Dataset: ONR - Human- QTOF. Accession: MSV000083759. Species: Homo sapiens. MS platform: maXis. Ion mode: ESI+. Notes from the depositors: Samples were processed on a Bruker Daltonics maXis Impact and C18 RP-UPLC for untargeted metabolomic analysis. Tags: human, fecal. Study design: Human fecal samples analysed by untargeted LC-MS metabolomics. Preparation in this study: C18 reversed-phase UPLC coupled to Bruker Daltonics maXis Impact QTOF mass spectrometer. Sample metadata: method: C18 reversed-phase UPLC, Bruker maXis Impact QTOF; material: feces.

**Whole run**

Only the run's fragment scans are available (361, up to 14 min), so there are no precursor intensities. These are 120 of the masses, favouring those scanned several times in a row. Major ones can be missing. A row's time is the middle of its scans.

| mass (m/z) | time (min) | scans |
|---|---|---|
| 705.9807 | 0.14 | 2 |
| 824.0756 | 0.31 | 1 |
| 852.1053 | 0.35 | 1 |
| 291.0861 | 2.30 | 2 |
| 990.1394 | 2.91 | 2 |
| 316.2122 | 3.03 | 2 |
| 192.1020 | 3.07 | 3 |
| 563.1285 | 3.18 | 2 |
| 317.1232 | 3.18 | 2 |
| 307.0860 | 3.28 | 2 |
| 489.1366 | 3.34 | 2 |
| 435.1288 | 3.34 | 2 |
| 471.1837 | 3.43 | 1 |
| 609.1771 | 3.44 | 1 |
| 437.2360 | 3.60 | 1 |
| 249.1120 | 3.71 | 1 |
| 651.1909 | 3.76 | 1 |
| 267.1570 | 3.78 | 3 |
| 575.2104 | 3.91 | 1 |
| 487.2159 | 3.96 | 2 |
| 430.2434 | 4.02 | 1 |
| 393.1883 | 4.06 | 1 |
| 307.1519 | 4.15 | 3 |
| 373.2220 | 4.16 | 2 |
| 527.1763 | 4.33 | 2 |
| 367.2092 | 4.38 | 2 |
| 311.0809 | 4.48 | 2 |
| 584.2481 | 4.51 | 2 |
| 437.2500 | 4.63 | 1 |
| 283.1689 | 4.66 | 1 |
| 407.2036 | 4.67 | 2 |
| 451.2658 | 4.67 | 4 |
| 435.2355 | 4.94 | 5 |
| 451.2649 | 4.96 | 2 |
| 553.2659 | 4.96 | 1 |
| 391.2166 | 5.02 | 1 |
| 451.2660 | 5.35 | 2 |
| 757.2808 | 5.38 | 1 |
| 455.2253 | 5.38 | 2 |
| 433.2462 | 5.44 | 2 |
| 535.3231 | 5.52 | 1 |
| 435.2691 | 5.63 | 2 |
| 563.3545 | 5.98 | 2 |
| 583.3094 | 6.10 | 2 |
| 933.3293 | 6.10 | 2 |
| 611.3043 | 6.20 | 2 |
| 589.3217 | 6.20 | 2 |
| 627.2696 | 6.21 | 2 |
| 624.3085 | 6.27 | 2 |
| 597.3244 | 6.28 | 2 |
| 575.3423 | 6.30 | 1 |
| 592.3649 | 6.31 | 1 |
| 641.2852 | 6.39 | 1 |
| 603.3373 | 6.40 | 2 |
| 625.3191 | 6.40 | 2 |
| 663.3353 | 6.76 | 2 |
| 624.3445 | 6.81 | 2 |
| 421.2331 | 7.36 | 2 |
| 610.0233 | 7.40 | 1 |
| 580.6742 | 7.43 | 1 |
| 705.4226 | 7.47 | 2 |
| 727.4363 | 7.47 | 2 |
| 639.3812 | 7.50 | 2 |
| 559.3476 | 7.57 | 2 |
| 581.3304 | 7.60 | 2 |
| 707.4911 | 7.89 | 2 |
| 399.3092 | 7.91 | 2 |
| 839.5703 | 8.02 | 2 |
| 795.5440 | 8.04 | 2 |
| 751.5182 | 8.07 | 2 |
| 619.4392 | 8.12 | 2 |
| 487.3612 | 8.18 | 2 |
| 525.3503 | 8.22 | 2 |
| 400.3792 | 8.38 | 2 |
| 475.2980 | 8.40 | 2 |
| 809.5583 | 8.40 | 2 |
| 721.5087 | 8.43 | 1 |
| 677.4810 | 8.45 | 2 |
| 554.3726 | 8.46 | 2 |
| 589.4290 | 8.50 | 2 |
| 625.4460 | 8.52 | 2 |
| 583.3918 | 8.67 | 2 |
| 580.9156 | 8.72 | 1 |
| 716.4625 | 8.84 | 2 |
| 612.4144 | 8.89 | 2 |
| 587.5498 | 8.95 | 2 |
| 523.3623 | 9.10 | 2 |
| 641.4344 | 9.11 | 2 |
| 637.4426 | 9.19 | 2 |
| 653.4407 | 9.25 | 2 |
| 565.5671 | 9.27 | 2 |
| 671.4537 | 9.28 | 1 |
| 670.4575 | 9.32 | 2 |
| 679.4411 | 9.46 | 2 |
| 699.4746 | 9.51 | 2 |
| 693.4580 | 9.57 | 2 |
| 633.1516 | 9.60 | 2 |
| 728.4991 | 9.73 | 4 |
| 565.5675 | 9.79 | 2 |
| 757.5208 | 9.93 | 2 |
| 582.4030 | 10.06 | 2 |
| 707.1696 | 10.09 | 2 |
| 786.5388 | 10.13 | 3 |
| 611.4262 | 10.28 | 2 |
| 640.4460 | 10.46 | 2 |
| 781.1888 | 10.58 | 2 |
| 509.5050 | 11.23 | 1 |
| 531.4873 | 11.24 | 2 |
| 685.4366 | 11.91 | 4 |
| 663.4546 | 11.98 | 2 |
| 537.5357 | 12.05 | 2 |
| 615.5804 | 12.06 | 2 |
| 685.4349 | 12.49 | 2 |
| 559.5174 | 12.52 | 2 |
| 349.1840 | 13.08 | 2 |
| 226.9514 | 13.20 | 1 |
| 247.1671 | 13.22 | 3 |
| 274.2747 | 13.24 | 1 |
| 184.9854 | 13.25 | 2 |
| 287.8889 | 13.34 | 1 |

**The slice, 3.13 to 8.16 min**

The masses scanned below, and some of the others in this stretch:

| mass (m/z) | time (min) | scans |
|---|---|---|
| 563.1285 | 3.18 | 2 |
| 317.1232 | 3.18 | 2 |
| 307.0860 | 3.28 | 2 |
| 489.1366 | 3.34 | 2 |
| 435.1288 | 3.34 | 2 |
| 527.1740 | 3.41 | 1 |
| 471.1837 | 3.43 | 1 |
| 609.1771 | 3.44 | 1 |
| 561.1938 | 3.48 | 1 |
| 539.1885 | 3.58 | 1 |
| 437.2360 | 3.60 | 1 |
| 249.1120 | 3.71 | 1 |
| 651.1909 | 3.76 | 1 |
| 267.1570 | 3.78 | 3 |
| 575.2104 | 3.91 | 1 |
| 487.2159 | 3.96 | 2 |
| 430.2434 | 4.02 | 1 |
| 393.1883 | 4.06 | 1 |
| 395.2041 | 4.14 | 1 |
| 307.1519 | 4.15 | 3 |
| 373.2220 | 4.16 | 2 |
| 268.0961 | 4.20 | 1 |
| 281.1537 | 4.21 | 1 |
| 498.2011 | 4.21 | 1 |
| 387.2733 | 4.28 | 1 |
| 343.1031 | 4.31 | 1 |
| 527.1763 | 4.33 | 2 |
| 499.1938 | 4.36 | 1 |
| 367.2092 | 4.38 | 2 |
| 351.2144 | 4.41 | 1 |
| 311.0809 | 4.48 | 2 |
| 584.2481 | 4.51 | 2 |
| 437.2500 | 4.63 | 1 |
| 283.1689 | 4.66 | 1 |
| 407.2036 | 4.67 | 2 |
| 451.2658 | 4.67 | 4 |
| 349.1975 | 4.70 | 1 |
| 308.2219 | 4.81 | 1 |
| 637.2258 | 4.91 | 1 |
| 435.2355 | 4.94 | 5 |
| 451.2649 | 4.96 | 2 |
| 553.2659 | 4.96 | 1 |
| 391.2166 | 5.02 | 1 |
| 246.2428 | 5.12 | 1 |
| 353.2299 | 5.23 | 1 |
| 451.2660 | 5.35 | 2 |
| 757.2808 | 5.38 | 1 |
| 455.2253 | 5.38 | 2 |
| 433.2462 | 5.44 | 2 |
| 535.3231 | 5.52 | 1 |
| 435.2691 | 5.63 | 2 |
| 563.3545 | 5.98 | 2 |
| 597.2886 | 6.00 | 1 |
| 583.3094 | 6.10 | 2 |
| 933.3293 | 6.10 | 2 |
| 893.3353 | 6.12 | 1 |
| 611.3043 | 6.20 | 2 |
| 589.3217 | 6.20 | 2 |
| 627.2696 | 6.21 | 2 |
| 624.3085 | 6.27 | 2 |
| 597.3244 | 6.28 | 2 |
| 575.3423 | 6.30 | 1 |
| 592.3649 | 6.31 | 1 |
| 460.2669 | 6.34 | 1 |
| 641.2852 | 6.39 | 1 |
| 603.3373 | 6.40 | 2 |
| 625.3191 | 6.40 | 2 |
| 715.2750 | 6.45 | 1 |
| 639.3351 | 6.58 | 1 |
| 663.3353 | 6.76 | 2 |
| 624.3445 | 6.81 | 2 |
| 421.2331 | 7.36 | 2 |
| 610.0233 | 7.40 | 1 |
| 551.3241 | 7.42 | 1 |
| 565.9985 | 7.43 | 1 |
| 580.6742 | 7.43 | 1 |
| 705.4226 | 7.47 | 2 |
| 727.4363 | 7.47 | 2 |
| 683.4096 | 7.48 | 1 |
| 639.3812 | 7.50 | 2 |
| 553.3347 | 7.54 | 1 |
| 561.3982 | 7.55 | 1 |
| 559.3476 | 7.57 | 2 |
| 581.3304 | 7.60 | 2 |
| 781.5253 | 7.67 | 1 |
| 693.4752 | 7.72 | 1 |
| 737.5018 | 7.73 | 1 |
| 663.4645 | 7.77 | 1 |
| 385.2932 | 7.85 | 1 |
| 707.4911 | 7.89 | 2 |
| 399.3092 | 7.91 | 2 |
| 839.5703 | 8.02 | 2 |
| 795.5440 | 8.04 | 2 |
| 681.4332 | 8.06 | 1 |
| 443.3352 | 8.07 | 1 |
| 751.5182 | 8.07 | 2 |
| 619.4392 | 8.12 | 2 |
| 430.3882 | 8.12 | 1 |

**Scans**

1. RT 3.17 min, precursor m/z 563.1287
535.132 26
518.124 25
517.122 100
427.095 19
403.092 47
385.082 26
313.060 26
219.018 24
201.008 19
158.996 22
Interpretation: Neutral losses: CO to 535.132, CH2O2 to 517.122. No formula scored well. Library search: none.

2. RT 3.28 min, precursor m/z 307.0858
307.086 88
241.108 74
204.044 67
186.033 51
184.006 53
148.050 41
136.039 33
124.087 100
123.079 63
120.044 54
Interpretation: [M+H]+ of C13H14N4O3S, probably Cc1cc(C)nc(NS(=O)(=O)c2ccc(NC=O)cc2)n1. (p = 0.72). Class: Benzene and substituted derivatives.
Ranked candidates for C13H14N4O3S [M+H]+: 72% Cc1cc(C)nc(NS(=O)(=O)c2ccc(NC=O)cc2)n1; 28% none of these
Assigned peaks: 120.044: C7H6NO+ (*c1ccc(NC=O)cc1); 124.087: C6H10N3+ (*Nc1nc(C)cc(C)n1); 136.039: C7H6NO2+; 148.050: C7H6N3O+; 184.006: C7H6NO3S+ (*S(=O)(=O)c1ccc(NC=O)cc1); 186.033: C6H8N3O2S+ (*S(=O)(=O)Nc1nc(C)cc(C)n1); 204.044: C6H10N3O3S+; 241.108: C13H13N4O+; 307.086: C13H15N4O3S+ precursor

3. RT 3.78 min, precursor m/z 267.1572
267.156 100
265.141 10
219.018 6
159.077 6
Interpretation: Ion formula probably C13H24NaO4+. This scan alone may not settle the call.

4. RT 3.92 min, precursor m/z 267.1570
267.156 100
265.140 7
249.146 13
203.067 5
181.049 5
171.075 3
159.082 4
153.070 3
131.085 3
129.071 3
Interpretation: Ion formula probably C13H24NaO4+.

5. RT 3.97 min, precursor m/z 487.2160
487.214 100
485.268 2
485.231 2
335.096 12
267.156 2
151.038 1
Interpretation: Ion formula probably C21H36NaO11+. (p = 0.62).
Assigned peaks: 151.038: C6H8NaO3+; 267.156: C13H24NaO4+; 487.214: C21H36NaO11+ precursor

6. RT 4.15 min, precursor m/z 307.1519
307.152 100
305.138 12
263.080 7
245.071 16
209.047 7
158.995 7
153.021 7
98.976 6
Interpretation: The ion is C15H24NaO5+. This scan alone may not settle the call.

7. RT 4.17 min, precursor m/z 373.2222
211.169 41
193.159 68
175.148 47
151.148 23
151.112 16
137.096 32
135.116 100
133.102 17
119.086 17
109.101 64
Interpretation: C19H33O7+; most likely C19H32O7 as [M+H]+. No structure assigned. (p = 0.97). Class: Fatty Acyls.
Ranked candidates for C19H32O7 [M+H]+: 12% CC1=CC(=O)CC(C)(C)C1CCC(C)OC1OC(CO)C(O)C(O)C1O; 88% none of these
Assigned peaks: 109.101: C8H13+; 119.086: C9H11+; 133.102: C10H13+; 135.116: C10H15+; 137.096: C9H13O+; 151.112: C10H15O+; 151.148: C11H19+; 175.148: C13H19+; 193.159: C13H21O+; 211.169: C13H23O2+

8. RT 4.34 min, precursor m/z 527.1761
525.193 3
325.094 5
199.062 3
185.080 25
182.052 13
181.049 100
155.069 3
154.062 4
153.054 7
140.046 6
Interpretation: Tentatively COc1cc(C(=O)OCC2OC(Oc3cc(OC)c(OC)c(OC)c3)C(O)C(O)C2O)cc(OC)c1O or a related isomer (C24H30O13, [M+H]+). (p = 0.53). Class: Tannins.
Ranked candidates for C24H30O13 [M+H]+: 12% COc1cc(C(=O)OCC2OC(Oc3cc(OC)c(OC)c(OC)c3)C(O)C(O)C2O)cc(OC)c1O; 4% COc1cc(OC)c(OC2OC(COC(=O)c3cc(OC)c(O)c(OC)c3)C(O)C(O)C2O)c(OC)c1 (in silico); 84% none of these
Assigned peaks: 153.054: C8H9O3+; 181.049: C9H9O4+; 185.080: C9H13O4+; 325.094: C15H17O8+

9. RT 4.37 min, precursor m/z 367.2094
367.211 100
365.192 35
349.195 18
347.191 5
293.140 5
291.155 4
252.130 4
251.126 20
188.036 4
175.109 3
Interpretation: Ion formula probably C18H32NaO6+. This scan alone may not settle the call.

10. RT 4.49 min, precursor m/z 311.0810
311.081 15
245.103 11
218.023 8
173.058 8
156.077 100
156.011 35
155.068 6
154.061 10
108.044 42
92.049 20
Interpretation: [M+H]+ of C12H14N4O4S, probably Sulfadimethoxine, COc1cc(NS(=O)(=O)c2ccc(N)cc2)nc(OC)n1. (p = 0.79). Class: Benzene and substituted derivatives.
Ranked candidates for C12H14N4O4S [M+H]+: 79% Sulfadimethoxine, COc1cc(NS(=O)(=O)c2ccc(N)cc2)nc(OC)n1; 9% sulphamoprine, COc1cc(OC)nc(NS(=O)(=O)c2ccc(N)cc2)n1; 5% Sulfadoxine, COc1ncnc(NS(=O)(=O)c2ccc(N)cc2)c1OC; 7% none of these
Assigned peaks: 92.049: C6H6N+ (*c1ccc(N)cc1); 108.044: C6H6NO+; 154.061: C6H8N3O2+ (*Nc1cc(OC)nc(OC)n1); 156.011: C6H6NO2S+ (*S(=O)(=O)c1ccc(N)cc1); 156.077: C6H10N3O2+ (*Nc1cc(OC)nc(OC)n1); 218.023: C6H8N3O4S+ (*S(=O)(=O)Nc1cc(OC)nc(OC)n1); 245.103: C12H13N4O2+; 311.081: C12H15N4O4S+ precursor

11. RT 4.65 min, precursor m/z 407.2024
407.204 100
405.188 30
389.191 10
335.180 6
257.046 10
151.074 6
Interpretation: Ion formula probably C20H32NaO7+. This scan alone may not settle the call.

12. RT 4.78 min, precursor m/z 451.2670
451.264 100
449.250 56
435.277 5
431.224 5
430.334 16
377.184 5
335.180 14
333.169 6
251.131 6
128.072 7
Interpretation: Small ions: 128.072 C6H10NO2+. No formula scored well. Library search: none.

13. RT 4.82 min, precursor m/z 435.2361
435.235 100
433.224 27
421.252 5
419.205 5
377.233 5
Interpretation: Ion formula probably C22H36NaO7+. This scan alone may not settle the call.

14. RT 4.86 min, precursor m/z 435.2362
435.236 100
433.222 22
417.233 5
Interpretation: Ion formula probably C22H36NaO7+. This scan alone may not settle the call.

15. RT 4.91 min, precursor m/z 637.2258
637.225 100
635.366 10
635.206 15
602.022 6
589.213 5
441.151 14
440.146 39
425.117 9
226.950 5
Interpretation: Tentatively buddlenol C, COc1cc(C(O)C(CO)Oc2c(OC)cc(C3OCC4C(c5cc(OC)c(O)c(OC)c5)OCC34)cc2OC)ccc1O or a related isomer (C32H38O12, [M+Na]+). (p = 0.51). Class: Furanoid lignans.
Ranked candidates for C32H38O12 [M+Na]+: 20% buddlenol C, COc1cc(C(O)C(CO)Oc2c(OC)cc(C3OCC4C(c5cc(OC)c(O)c(OC)c5)OCC34)cc2OC)ccc1O; 3% COc1cc(C2OCC3C(c4cc(OC)c(OC(CO)C(O)c5cccc(O)c5OC)c(OC)c4)OCC23)cc(OC)c1O; 77% none of these

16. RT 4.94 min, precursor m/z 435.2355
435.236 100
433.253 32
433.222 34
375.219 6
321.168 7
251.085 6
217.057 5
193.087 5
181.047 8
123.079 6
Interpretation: Ion formula probably C22H36NaO7+.

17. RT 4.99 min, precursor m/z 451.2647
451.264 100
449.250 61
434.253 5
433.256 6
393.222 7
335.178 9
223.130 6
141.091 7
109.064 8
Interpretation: Formula candidates: C32H35O2+, score 0.82. Assuming C32H35O2+: fragments: 433.256 C32H33O+, 393.222 C29H29O+, 335.178 C26H23+, 141.091 C8H13O2+, 109.064 C7H9O+. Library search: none.

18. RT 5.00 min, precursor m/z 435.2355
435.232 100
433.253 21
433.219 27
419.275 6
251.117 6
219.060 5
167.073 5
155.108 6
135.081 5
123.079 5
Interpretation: Ion formula probably C22H36NaO7+. This scan alone may not settle the call.

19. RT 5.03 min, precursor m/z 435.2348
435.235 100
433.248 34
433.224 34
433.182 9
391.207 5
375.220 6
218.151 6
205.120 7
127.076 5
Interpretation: Ion formula probably C22H36NaO7+. This scan alone may not settle the call.

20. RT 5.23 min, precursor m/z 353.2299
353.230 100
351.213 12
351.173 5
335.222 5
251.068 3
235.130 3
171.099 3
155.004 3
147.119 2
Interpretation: Ion formula probably C18H34NaO5+.

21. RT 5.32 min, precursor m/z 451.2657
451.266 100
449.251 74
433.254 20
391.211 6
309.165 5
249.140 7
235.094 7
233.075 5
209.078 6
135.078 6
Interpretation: Ion formula probably C23H40NaO7+. This scan alone may not settle the call.

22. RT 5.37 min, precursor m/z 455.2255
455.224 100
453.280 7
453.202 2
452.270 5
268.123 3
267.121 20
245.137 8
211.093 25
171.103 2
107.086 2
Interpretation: Ion formula probably C21H36NaO9+.
Assigned peaks: 107.086: C8H11+; 171.103: C9H15O3+; 211.093: C9H16NaO4+; 455.224: C21H36NaO9+ precursor

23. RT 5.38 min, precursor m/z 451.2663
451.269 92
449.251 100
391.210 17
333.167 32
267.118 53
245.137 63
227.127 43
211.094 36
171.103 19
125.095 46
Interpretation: Ion formula probably C23H40NaO7+. (p = 0.81).
Assigned peaks: 125.095: C6H14NaO+; 211.094: C9H16NaO4+; 333.167: C17H26NaO5+; 391.210: C20H32NaO6+; 451.269: C23H40NaO7+ precursor

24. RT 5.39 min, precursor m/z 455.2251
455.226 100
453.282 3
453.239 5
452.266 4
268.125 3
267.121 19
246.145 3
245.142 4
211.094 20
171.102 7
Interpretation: Ion formula probably C21H36NaO9+. (p = 0.86). Class: Glycerolipids. This scan alone may not settle the call.
Assigned peaks: 171.102: C9H15O3+; 211.094: C9H16NaO4+; 455.226: C21H36NaO9+ precursor

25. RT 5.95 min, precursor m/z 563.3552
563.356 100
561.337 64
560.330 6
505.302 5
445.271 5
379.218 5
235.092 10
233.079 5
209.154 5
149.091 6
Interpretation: Ion formula probably C30H52NaO8+.

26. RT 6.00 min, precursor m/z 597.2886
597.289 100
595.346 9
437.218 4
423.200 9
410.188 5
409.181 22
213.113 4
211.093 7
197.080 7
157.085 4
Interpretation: Ion formula probably C28H46NaO12+.
Assigned peaks: 157.085: C8H13O3+; 211.093: C9H16NaO4+; 213.113: C11H17O4+; 409.181: C19H30NaO8+; 597.289: C28H46NaO12+ precursor

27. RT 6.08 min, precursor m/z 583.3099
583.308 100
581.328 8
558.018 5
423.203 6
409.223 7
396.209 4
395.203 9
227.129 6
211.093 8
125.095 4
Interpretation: Ion formula probably C28H48NaO11+.
Assigned peaks: 125.095: C6H14NaO+; 211.093: C9H16NaO4+; 227.129: C12H19O4+; 395.203: C19H32NaO7+; 583.308: C28H48NaO11+ precursor

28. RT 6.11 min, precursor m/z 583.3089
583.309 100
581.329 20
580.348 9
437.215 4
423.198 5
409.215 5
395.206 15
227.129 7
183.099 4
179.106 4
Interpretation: Ion formula probably C28H48NaO11+. This ion alone may not settle the call. (p = 0.74).
Assigned peaks: 183.099: C8H16NaO3+; 227.129: C12H19O4+; 423.198: C20H32NaO8+; 437.215: C21H34NaO8+; 583.309: C28H48NaO11+ precursor

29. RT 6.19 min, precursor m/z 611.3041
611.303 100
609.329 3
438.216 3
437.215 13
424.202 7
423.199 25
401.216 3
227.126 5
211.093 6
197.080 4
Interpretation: Ion formula probably C29H48NaO12+.
Assigned peaks: 197.080: C10H13O4+; 211.093: C9H16NaO4+; 611.303: C29H48NaO12+ precursor

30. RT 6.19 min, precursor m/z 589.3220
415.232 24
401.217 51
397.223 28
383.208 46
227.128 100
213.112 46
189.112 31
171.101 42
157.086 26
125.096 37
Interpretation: Ion formula probably C29H49O12+.
Assigned peaks: 125.096: C8H13O+; 157.086: C8H13O3+; 171.101: C9H15O3+; 189.112: C9H17O4+; 213.112: C11H17O4+; 227.128: C12H19O4+; 383.208: C20H31O7+; 397.223: C21H33O7+; 401.217: C20H33O8+; 415.232: C21H35O8+

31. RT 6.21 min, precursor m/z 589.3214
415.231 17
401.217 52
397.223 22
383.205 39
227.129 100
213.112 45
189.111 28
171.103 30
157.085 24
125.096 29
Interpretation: Ion formula probably C29H49O12+.
Assigned peaks: 125.096: C8H13O+; 157.085: C8H13O3+; 189.111: C9H17O4+; 213.112: C11H17O4+; 227.129: C12H19O4+; 383.205: C20H31O7+; 397.223: C21H33O7+; 401.217: C20H33O8+; 415.231: C21H35O8+

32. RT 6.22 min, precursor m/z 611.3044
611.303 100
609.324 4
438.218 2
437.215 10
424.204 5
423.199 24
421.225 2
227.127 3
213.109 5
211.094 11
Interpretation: Ion formula probably C29H48NaO12+.
Assigned peaks: 211.094: C9H16NaO4+; 213.109: C9H18NaO4+; 421.225: C23H33O7+; 611.303: C29H48NaO12+ precursor

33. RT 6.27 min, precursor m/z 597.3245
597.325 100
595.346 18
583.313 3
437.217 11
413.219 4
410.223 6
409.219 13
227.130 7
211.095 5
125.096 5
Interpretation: The ion is C29H50NaO11+. (p = 0.98). Class: Glycerolipids.
Assigned peaks: 125.096: C8H13O+; 211.095: C9H16NaO4+; 227.130: C12H19O4+; 409.219: C20H34NaO7+; 413.219: C21H33O8+; 437.217: C21H34NaO8+; 583.313: C28H48NaO11+; 597.325: C29H50NaO11+ precursor

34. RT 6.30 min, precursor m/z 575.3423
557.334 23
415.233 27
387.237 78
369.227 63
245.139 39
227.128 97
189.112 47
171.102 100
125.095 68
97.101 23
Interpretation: Ion formula probably C29H51O11+.
Assigned peaks: 97.101: C7H13+; 125.095: C8H13O+; 171.102: C9H15O3+; 189.112: C9H17O4+; 227.128: C12H19O4+; 245.139: C12H21O5+; 369.227: C20H33O6+; 387.237: C20H35O7+; 415.233: C21H35O8+; 557.334: C29H49O10+

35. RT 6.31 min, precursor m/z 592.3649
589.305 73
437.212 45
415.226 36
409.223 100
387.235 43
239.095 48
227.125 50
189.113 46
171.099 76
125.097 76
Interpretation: Ion formula probably C29H54NO11+. This ion alone may not settle the call.

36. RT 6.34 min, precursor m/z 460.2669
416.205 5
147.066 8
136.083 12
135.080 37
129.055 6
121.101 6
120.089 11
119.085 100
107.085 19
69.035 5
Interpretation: Small ions: 121.101 C9H13+. No formula scored well. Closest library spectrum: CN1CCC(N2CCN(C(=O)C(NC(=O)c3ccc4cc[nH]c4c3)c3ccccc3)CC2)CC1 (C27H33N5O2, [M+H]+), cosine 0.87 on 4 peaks; too weak to name it.

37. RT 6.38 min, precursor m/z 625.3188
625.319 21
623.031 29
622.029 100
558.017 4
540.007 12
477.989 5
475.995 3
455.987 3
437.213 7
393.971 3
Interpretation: Ion formula probably C30H50NaO12+. This scan alone may not settle the call. Much of the strong signal is not assigned to this ion.

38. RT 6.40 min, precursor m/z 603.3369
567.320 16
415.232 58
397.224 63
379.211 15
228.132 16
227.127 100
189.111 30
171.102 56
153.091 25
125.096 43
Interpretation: Ion formula probably C30H51O12+.
Assigned peaks: 125.096: C8H13O+; 153.091: C9H13O2+; 171.102: C9H15O3+; 189.111: C9H17O4+; 227.127: C12H19O4+; 379.211: C21H31O6+; 397.224: C21H33O7+; 415.232: C21H35O8+; 567.320: C30H47O10+

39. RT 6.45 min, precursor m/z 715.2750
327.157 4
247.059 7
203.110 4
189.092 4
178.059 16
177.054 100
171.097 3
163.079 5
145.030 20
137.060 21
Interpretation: Ion formula probably C40H43O12+. (p = 0.88). Class: Dibenzylbutane lignans.
Assigned peaks: 137.060: C8H9O2+; 145.030: C9H5O2+; 177.054: C10H9O3+; 247.059: C13H11O5+; 327.157: C20H23O4+

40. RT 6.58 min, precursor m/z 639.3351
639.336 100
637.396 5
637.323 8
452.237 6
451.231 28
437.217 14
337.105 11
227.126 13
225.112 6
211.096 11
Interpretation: Ion formula probably C31H52NaO12+.
Assigned peaks: 225.112: C12H17O4+; 639.336: C31H52NaO12+ precursor

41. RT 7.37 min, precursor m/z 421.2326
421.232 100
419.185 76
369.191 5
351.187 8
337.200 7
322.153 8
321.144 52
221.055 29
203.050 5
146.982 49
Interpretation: C18H39NaO7P+; most likely C18H39O7P as [M+Na]+. No structure assigned. (p = 0.92). Class: Organic phosphoric acids and derivatives.
Ranked candidates for C18H39O7P [M+Na]+: 16% Tri(butoxyethyl)phosphate, CCCCOCCOP(=O)(OCCOCCCC)OCCOCCCC; 84% none of these
Assigned peaks: 146.982: C2H5NaO4P+; 221.055: C6H15NaO5P+; 321.144: C12H27NaO6P+; 421.232: C18H39NaO7P+ precursor

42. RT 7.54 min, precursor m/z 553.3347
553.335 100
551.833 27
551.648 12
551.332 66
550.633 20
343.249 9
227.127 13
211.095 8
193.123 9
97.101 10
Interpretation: The ion is C28H50NaO9+. This ion alone may not settle the call.

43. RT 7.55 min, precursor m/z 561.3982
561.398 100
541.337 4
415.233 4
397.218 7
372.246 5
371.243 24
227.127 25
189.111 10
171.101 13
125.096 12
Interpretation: Formula candidates: C28H58NaO9+, score 0.13. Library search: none.

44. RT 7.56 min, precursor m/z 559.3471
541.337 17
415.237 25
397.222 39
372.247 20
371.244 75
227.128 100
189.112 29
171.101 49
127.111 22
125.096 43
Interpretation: Ion formula probably C29H51O10+.
Assigned peaks: 125.096: C8H13O+; 127.111: C8H15O+; 171.101: C9H15O3+; 189.112: C9H17O4+; 227.128: C12H19O4+; 371.244: C20H35O6+; 397.222: C21H33O7+; 541.337: C29H49O9+

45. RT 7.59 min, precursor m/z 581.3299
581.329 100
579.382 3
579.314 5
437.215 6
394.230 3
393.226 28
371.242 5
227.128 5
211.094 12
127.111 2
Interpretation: Ion formula probably C29H50NaO10+.
Assigned peaks: 127.111: C8H15O+; 211.094: C9H16NaO4+; 227.128: C12H19O4+; 437.215: C21H34NaO8+; 581.329: C29H50NaO10+ precursor

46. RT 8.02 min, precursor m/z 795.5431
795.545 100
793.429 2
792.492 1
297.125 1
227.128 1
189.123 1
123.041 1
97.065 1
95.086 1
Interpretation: Ion formula probably C41H80O12P+. This ion alone may not settle the call.

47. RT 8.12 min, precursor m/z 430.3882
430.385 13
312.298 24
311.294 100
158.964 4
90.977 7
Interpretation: Tentatively bis(2-hydroxyethyl)-methyl-(2-octadecanoyloxyethyl)azanium, CCCCCCCCCCCCCCCCCC(=O)OCC[N+](C)(CCO)CCO or a related isomer (C25H52NO4, [M]+). (p = 0.62).
Assigned peaks: 311.294: C20H39O2+; 430.385: C25H52NO4+ precursor

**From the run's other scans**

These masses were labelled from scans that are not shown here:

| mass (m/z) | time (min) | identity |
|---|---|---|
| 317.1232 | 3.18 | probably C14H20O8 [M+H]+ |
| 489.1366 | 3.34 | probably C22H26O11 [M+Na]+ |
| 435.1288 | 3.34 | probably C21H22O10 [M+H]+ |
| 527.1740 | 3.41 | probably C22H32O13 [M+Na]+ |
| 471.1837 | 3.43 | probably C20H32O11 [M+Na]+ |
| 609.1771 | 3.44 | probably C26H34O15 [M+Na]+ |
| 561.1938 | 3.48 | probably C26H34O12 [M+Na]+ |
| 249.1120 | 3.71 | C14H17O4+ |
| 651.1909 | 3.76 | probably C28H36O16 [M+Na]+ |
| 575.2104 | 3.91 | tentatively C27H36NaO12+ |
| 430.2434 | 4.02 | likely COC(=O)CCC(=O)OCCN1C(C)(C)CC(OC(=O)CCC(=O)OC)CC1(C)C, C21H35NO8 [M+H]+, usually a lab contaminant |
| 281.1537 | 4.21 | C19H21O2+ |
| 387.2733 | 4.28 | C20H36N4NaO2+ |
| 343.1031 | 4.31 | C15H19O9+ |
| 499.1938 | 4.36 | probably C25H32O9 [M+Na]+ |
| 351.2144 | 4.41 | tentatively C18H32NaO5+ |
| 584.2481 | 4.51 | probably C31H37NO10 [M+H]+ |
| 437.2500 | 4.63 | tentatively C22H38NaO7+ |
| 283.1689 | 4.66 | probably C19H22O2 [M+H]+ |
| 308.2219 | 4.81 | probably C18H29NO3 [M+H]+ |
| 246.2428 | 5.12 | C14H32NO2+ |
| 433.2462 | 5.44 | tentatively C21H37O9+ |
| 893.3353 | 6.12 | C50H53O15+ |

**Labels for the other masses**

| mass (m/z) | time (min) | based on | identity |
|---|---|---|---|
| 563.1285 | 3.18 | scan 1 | no label |
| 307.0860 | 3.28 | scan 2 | likely Cc1cc(C)nc(NS(=O)(=O)c2ccc(NC=O)cc2)n1, C13H14N4O3S [M+H]+ |
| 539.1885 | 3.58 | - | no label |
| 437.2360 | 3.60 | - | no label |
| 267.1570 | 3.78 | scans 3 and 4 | tentatively C13H24NaO4+ |
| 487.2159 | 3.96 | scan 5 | tentatively C21H36NaO11+ |
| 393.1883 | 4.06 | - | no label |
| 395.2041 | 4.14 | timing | probably [M+Na]+ of the molecule that gives 373.2220 (C19H32O7) |
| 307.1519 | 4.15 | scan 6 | probably C15H24NaO5+ |
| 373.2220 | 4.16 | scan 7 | probably C19H32O7 [M+H]+ |
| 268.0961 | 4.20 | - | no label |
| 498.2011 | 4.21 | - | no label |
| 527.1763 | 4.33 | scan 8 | tentatively COc1cc(C(=O)OCC2OC(Oc3cc(OC)c(OC)c(OC)c3)C(O)C(O)C2O)cc(OC)c1O or an isomer, C24H30O13 [M+H]+ |
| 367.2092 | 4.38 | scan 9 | tentatively C18H32NaO6+ |
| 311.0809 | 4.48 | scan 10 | likely Sulfadimethoxine, C12H14N4O4S [M+H]+, often an added standard |
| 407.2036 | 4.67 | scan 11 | tentatively C20H32NaO7+ |
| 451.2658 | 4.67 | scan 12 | no label |
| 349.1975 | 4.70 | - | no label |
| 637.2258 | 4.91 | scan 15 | tentatively buddlenol C or an isomer, C32H38O12 [M+Na]+ |
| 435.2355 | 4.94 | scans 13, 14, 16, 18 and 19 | tentatively C22H36NaO7+ |
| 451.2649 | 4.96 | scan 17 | no label |
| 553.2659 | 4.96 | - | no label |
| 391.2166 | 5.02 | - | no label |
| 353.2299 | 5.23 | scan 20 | tentatively C18H34NaO5+ |
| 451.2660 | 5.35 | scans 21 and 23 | tentatively C23H40NaO7+ |
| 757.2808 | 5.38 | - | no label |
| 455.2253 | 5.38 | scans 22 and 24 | tentatively C21H36NaO9+ |
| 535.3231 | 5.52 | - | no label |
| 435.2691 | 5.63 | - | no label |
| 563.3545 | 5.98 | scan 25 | tentatively C30H52NaO8+ |
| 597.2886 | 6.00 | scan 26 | tentatively C28H46NaO12+ |
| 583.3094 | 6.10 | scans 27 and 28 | tentatively C28H48NaO11+ |
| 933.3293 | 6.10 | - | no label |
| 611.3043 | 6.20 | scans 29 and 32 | tentatively C29H48NaO12+ |
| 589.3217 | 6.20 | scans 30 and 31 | tentatively C29H49O12+ |
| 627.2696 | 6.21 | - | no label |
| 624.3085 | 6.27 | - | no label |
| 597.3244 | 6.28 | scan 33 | C29H50NaO11+ |
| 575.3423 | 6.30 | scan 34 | tentatively C29H51O11+ |
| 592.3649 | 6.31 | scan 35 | tentatively C29H54NO11+ |
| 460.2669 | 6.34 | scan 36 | no label |
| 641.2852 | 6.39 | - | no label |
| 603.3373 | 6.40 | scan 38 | tentatively C30H51O12+ |
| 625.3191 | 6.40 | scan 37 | tentatively C30H50NaO12+ (the spectrum may be mixed) |
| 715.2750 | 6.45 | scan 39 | tentatively C40H43O12+ |
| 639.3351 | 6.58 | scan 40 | tentatively C31H52NaO12+ |
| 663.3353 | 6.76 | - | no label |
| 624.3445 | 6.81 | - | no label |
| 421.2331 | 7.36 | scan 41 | probably C18H39O7P [M+Na]+ |
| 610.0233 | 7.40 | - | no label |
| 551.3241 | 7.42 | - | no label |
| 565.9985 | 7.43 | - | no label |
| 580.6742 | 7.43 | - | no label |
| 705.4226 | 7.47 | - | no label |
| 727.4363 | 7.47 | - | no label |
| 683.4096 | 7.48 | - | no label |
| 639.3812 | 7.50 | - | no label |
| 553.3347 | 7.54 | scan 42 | probably C28H50NaO9+ |
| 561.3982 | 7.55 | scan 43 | no label |
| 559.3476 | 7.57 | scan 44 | tentatively C29H51O10+ |
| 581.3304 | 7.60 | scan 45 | tentatively C29H50NaO10+ |
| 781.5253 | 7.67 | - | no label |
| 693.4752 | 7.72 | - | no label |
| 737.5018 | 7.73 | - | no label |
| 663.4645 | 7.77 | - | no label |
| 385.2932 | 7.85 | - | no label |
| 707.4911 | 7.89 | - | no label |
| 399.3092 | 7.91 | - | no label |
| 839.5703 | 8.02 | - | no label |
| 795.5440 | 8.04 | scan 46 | tentatively C41H80O12P+ |
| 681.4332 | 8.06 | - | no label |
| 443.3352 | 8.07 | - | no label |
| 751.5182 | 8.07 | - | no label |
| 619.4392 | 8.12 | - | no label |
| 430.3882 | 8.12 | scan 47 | tentatively bis(2-hydroxyethyl)-methyl-(2-octadecanoyloxyethyl)azanium or an isomer, C25H52NO4 [M]+, usually a lab contaminant |

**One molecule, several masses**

- At 4.16 min, 2 masses probably come from one molecule, C19H32O7: 373.2220 [M+H]+ and 395.2041 [M+Na]+.